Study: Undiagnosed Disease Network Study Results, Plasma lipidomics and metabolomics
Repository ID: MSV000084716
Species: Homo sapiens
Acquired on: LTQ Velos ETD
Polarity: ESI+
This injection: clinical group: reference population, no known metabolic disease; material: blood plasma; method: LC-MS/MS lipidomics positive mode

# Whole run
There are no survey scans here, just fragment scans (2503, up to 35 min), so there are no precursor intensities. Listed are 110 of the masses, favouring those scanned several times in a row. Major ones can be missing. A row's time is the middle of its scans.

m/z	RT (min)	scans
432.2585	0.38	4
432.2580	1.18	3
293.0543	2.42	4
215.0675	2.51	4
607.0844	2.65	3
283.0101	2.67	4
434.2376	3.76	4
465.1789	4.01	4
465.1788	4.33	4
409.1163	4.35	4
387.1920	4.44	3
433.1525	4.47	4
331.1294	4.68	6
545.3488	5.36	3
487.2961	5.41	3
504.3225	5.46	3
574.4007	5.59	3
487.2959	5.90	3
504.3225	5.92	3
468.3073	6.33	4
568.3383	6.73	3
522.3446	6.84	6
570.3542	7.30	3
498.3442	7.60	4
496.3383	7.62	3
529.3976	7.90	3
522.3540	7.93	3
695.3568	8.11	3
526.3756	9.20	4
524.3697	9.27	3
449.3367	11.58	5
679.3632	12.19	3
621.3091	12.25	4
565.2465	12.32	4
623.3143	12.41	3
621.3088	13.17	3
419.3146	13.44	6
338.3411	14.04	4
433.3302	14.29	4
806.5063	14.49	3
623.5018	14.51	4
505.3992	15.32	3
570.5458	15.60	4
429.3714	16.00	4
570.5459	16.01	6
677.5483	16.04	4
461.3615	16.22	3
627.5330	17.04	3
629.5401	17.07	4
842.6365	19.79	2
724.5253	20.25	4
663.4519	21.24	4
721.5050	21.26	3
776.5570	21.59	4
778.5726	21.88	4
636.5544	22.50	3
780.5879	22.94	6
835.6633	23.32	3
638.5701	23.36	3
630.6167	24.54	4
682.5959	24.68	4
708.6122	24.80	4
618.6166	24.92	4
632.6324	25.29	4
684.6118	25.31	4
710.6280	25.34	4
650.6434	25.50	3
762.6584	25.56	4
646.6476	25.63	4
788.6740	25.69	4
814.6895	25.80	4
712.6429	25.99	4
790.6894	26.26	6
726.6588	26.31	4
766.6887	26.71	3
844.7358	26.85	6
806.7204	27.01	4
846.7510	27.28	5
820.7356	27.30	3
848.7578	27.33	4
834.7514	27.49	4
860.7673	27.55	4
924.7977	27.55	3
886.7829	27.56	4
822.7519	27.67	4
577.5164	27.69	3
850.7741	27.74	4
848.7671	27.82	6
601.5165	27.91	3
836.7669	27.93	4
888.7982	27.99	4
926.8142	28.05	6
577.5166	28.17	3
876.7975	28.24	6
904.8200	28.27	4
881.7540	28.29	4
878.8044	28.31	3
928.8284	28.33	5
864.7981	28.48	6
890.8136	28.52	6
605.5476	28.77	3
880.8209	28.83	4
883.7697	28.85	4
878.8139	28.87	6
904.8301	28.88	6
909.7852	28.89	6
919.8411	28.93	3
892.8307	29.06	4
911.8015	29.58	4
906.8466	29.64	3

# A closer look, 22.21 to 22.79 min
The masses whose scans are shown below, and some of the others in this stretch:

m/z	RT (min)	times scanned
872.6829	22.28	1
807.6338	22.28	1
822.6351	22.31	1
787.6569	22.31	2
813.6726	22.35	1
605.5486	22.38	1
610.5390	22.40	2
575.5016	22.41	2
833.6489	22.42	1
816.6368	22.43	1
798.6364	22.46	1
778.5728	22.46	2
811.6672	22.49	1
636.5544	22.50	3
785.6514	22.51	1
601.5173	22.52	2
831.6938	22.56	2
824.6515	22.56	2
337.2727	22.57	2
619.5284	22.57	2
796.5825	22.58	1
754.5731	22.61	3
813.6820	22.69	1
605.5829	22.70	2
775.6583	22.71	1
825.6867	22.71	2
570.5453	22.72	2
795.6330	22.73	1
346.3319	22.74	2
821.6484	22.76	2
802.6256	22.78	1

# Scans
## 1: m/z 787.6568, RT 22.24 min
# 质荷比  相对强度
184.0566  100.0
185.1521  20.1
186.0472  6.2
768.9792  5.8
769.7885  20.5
Tentative composition C45H90N2O6P+. The selected precursor is its M+2 isotope peak.

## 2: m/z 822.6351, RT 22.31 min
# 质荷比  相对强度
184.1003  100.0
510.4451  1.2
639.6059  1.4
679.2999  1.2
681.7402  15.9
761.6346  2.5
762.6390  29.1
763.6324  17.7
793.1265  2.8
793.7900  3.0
Tentative composition C48H89NO7P+. This scan alone may not settle the call.
Peak assignments:
- 763.6324: C47H88O5P+

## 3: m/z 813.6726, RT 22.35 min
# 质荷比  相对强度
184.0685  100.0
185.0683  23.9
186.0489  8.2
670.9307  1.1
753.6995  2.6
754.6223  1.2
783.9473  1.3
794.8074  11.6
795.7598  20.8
Tentative composition C47H92N2O6P+. The selected precursor is its M+2 isotope peak.

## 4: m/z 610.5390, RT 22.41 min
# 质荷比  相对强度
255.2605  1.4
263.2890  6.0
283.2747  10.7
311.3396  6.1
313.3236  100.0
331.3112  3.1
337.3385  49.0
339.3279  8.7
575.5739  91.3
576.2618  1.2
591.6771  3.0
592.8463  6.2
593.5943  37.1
The ion is C37H72NO5+. This scan alone may not settle the call. Much of the strong signal is not assigned to this ion.

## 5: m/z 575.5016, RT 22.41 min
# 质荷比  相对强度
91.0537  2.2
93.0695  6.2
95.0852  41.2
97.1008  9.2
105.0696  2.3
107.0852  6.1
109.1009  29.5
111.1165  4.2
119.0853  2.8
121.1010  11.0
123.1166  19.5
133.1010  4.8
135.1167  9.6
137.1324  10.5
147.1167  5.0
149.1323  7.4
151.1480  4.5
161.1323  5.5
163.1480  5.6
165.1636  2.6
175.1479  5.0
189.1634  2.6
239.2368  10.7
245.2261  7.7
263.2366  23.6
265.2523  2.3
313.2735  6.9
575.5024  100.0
The ion is C37H67O4+.
Peak assignments:
- 575.5024: C37H67O4+ precursor
- 313.2735: C19H37O3+
- 265.2523: C18H33O+
- 263.2366: C18H31O+
- 245.2261: C18H29+
- 239.2368: C16H31O+
- 189.1634: C14H21+
- 175.1479: C13H19+
- 165.1636: C12H21+
- 163.1480: C12H19+
- 161.1323: C12H17+
- 151.1480: C11H19+
- 149.1323: C11H17+
- 147.1167: C11H15+
- 137.1324: C10H17+
- 135.1167: C10H15+
- 133.1010: C10H13+
- 123.1166: C9H15+
- 121.1010: C9H13+
- 119.0853: C9H11+
- 111.1165: C8H15+
- 109.1009: C8H13+
- 107.0852: C8H11+
- 105.0696: C8H9+
- 97.1008: C7H13+
- 95.0852: C7H11+
- 93.0695: C7H9+
- 91.0537: C7H7+

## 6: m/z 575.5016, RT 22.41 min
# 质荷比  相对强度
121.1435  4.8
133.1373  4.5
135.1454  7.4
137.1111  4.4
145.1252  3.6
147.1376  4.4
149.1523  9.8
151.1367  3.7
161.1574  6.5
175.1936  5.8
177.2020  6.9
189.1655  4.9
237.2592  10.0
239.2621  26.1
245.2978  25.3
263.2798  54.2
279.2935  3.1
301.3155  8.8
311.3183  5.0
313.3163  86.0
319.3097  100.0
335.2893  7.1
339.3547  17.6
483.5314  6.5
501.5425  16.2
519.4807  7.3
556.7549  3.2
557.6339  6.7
Tentative composition C37H67O4+. This scan alone may not settle the call.

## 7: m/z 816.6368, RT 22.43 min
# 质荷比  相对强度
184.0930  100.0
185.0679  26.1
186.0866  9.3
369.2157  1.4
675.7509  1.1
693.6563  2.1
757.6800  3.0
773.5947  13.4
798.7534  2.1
Tentative composition C46H89NO8P+. The selected precursor is its M+2 isotope peak.

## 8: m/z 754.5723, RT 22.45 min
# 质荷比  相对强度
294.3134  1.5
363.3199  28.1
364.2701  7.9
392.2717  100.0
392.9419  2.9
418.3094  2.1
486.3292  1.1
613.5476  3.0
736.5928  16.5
Tentative composition C43H81NO7P+.

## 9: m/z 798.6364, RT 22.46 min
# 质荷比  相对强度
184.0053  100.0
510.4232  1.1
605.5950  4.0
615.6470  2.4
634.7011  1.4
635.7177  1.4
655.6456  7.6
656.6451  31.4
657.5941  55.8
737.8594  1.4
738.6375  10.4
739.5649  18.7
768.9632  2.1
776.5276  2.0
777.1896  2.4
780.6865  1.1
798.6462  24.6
Tentative composition C46H89NO7P+. This scan alone may not settle the call.

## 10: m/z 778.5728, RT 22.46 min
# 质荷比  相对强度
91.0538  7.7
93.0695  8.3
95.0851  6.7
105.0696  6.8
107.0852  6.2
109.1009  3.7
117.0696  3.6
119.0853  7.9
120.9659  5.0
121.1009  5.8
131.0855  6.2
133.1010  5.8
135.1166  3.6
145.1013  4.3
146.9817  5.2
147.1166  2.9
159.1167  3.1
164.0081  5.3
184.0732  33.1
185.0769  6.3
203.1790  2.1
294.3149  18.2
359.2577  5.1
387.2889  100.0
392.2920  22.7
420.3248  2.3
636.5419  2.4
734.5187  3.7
The ion is C45H81NO7P+.
Peak assignments:
- 392.2920: C20H43NO4P+
- 387.2889: C25H39O3+
- 359.2577: C23H35O3+
- 294.3149: C20H40N+
- 184.0732: C5H15NO4P+
- 145.1013: C11H13+
- 133.1010: C10H13+
- 131.0855: C10H11+
- 121.1009: C9H13+
- 119.0853: C9H11+
- 107.0852: C8H11+
- 105.0696: C8H9+
- 95.0851: C7H11+
- 93.0695: C7H9+
- 91.0538: C7H7+

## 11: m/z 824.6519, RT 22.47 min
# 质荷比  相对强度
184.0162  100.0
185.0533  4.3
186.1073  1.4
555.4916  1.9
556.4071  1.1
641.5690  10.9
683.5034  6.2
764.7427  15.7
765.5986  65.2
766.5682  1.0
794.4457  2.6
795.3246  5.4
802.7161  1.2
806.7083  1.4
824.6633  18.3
C48H91NO7P+; most likely C48H90NO7P as [M+H]+. No structure assigned. This scan alone may not settle the call.
Peak assignments:
- 765.5986: C45H84NO6P+•
- 184.0162: C7H7NO3P+

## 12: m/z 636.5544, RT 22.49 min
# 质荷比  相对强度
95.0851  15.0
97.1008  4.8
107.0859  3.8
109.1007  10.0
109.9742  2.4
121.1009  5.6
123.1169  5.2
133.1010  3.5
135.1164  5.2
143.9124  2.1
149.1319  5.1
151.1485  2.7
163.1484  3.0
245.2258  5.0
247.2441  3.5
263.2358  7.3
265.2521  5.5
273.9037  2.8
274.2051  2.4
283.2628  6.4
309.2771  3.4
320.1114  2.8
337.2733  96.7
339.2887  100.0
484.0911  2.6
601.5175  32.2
DG 18:1_18:2, C39H70O5, [M+NH4]+; diacylglycerol by its class-specific fragments. Double-bond positions are not determined.
Peak assignments:
- 601.5175: C39H69O4+
- 339.2887: C21H39O3+
- 337.2733: C21H37O3+
- 283.2628: C18H35O2+
- 265.2521: C18H33O+
- 263.2358: C18H31O+
- 245.2258: C18H29+
- 149.1319: C11H17+
- 135.1164: C10H15+
- 123.1169: C9H15+
- 121.1009: C9H13+
- 109.1007: C8H13+
- 97.1008: C7H13+
- 95.0851: C7H11+

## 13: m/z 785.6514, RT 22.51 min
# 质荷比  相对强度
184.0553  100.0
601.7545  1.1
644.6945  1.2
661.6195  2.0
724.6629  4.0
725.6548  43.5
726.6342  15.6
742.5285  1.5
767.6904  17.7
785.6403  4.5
Tentative composition C45H90N2O6P+. Much of the strong signal is not assigned to this ion.

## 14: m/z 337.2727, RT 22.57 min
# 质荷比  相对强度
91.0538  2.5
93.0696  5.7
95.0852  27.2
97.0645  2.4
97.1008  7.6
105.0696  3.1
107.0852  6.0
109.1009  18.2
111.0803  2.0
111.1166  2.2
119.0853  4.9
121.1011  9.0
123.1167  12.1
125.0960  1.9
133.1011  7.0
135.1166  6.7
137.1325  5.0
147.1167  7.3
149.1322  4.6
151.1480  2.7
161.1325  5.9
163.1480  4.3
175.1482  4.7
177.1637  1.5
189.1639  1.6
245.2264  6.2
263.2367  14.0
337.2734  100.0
The ion is C21H37O3+.
Peak assignments:
- 337.2734: C21H37O3+ precursor
- 263.2367: C18H31O+
- 245.2264: C18H29+
- 189.1639: C14H21+
- 177.1637: C13H21+
- 175.1482: C13H19+
- 163.1480: C12H19+
- 161.1325: C12H17+
- 151.1480: C11H19+
- 149.1322: C11H17+
- 147.1167: C11H15+
- 137.1325: C10H17+
- 135.1166: C10H15+
- 133.1011: C10H13+
- 125.0960: C8H13O+
- 123.1167: C9H15+
- 121.1011: C9H13+
- 119.0853: C9H11+
- 111.1166: C8H15+
- 111.0803: C7H11O+
- 109.1009: C8H13+
- 107.0852: C8H11+
- 105.0696: C8H9+
- 97.1008: C7H13+
- 97.0645: C6H9O+
- 95.0852: C7H11+
- 93.0696: C7H9+
- 91.0538: C7H7+

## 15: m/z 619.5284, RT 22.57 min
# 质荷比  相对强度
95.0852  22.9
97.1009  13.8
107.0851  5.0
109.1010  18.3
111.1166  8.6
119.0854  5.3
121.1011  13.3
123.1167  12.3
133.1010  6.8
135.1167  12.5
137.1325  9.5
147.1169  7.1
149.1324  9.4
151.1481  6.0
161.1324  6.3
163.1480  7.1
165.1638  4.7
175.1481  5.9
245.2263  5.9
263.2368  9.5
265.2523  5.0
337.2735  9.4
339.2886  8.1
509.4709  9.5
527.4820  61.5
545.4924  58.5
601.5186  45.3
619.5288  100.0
Elutes with scan 12, and the two masses fit one molecule, C39H70O5, as [M+NH4]+ there and [M+H]+ here. So this ion is probably C39H71O5+.
Peak assignments:
- 619.5288: C39H71O5+ precursor
- 601.5186: C39H69O4+
- 545.4924: C36H65O3+
- 527.4820: C36H63O2+
- 509.4709: C36H61O+
- 339.2886: C21H39O3+
- 337.2735: C21H37O3+
- 265.2523: C18H33O+
- 263.2368: C18H31O+
- 245.2263: C18H29+
- 175.1481: C13H19+
- 165.1638: C12H21+
- 163.1480: C12H19+
- 161.1324: C12H17+
- 151.1481: C11H19+
- 149.1324: C11H17+
- 147.1169: C11H15+
- 137.1325: C10H17+
- 135.1167: C10H15+
- 133.1010: C10H13+
- 123.1167: C9H15+
- 121.1011: C9H13+
- 119.0854: C9H11+
- 111.1166: C8H15+
- 109.1010: C8H13+
- 107.0851: C8H11+
- 97.1009: C7H13+
- 95.0852: C7H11+

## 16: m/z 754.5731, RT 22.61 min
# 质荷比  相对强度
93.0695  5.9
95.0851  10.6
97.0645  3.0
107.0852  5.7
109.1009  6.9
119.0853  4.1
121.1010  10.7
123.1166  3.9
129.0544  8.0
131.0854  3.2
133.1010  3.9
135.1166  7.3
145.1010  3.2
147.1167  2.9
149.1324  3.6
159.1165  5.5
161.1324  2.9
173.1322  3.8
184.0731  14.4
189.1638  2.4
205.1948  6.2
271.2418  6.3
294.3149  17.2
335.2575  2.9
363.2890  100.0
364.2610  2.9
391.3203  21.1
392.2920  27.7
The ion is C43H81NO7P+. Class: Glycerophospholipids.
Peak assignments:
- 392.2920: C20H43NO4P+
- 391.3203: C25H43O3+
- 363.2890: C23H39O3+
- 294.3149: C20H40N+
- 271.2418: C20H31+
- 205.1948: C15H25+
- 184.0731: C5H15NO4P+
- 159.1165: C12H15+
- 135.1166: C10H15+
- 129.0544: C6H9O3+
- 121.1010: C9H13+
- 119.0853: C9H11+
- 109.1009: C8H13+
- 107.0852: C8H11+
- 95.0851: C7H11+
- 93.0695: C7H9+

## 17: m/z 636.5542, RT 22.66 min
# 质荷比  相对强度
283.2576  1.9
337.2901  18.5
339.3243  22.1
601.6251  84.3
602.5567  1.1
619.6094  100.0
Tentative composition C39H74NO5+. This scan alone may not settle the call. Much of the strong signal is not assigned to this ion.

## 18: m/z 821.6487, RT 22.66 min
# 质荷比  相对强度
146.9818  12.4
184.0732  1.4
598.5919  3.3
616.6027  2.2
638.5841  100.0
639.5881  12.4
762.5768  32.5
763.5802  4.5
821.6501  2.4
C46H91N2NaO6P+; most likely C46H91N2O6P as [M+Na]+. No structure assigned.
Peak assignments:
- 821.6501: C46H91N2NaO6P+ precursor
- 762.5768: C43H82NNaO6P+
- 146.9818: C2H5NaO4P+

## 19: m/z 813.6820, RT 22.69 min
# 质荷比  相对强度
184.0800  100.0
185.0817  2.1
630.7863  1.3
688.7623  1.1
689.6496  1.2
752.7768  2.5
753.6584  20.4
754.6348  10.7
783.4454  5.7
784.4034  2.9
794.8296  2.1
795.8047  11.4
Tentative composition C47H94N2O6P+.

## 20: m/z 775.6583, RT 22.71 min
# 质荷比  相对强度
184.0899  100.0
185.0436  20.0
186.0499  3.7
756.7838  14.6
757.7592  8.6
Tentative composition C44H90N2O6P+. The selected precursor is its M+2 isotope peak.

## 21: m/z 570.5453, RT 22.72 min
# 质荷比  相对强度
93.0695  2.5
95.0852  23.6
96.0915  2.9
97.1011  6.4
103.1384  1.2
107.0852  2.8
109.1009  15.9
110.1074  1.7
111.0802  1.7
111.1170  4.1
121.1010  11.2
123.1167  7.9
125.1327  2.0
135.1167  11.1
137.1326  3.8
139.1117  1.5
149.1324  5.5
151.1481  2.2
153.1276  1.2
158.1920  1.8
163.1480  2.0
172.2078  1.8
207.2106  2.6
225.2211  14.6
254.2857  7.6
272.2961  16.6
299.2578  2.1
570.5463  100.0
Tentative composition C35H72NO4+. This scan alone may not settle the call.
Peak assignments:
- 570.5463: C35H72NO4+ precursor
- 299.2578: C18H35O3+
- 225.2211: C15H29O+
- 207.2106: C15H27+
- 163.1480: C12H19+
- 153.1276: C10H17O+
- 151.1481: C11H19+
- 149.1324: C11H17+
- 139.1117: C9H15O+
- 137.1326: C10H17+
- 135.1167: C10H15+
- 125.1327: C9H17+
- 123.1167: C9H15+
- 121.1010: C9H13+
- 111.1170: C8H15+
- 111.0802: C7H11O+
- 109.1009: C8H13+
- 107.0852: C8H11+
- 97.1011: C7H13+
- 95.0852: C7H11+
- 93.0695: C7H9+

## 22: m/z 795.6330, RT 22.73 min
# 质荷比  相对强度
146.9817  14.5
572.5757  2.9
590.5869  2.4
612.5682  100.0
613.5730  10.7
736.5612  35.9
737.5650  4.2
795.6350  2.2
C44H89N2NaO6P+; most likely C44H89N2O6P as [M+Na]+. No structure assigned.
Peak assignments:
- 795.6350: C44H89N2NaO6P+ precursor
- 736.5612: C41H80NNaO6P+
- 146.9817: C2H5NaO4P+

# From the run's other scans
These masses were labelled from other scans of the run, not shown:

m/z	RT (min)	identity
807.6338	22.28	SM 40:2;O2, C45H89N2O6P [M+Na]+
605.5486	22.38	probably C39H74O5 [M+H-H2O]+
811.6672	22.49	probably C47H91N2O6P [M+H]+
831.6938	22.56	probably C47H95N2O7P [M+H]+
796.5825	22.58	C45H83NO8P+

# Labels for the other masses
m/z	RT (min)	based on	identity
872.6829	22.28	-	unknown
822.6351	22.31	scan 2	tentatively C48H89NO7P+
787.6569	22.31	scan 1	perhaps an isotope peak of C45H90N2O6P+
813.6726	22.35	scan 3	perhaps an isotope peak of C47H92N2O6P+
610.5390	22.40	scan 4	probably C37H72NO5+ (the spectrum may be mixed)
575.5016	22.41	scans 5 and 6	C37H67O4+
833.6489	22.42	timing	probably [M+Na]+ of the molecule that gives 811.6672 (C47H91N2O6P)
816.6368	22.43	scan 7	perhaps an isotope peak of C46H89NO8P+
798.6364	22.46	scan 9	tentatively C46H89NO7P+
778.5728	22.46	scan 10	C45H81NO7P+
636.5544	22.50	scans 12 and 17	DG 18:1_18:2, C39H70O5 [M+NH4]+
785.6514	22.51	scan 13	tentatively C45H90N2O6P+ (the spectrum may be mixed)
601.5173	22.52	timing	probably [M+H-H2O]+ of the molecule that gives 636.5544 (DG 18:1_18:2)
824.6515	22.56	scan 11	probably C48H90NO7P [M+H]+
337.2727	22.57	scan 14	C21H37O3+
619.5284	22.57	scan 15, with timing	probably [M+H]+ of the molecule that gives 636.5544 (DG 18:1_18:2)
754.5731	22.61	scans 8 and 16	tentatively C43H81NO7P+
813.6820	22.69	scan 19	tentatively C47H94N2O6P+
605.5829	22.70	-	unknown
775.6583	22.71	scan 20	perhaps an isotope peak of C44H90N2O6P+
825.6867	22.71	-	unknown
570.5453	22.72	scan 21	tentatively C35H72NO4+
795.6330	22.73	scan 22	probably C44H89N2O6P [M+Na]+
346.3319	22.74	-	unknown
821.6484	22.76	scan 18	probably C46H91N2O6P [M+Na]+
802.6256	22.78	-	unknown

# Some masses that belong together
- At 22.49 min, 2 masses probably come from one molecule, C47H91N2O6P: 811.6672 [M+H]+ and 833.6489 [M+Na]+.
- At 22.50 min, 3 masses probably come from one molecule, DG 18:1_18:2 (C39H70O5): 636.5544 [M+NH4]+, 619.5284 [M+H]+ and 601.5173 [M+H-H2O]+.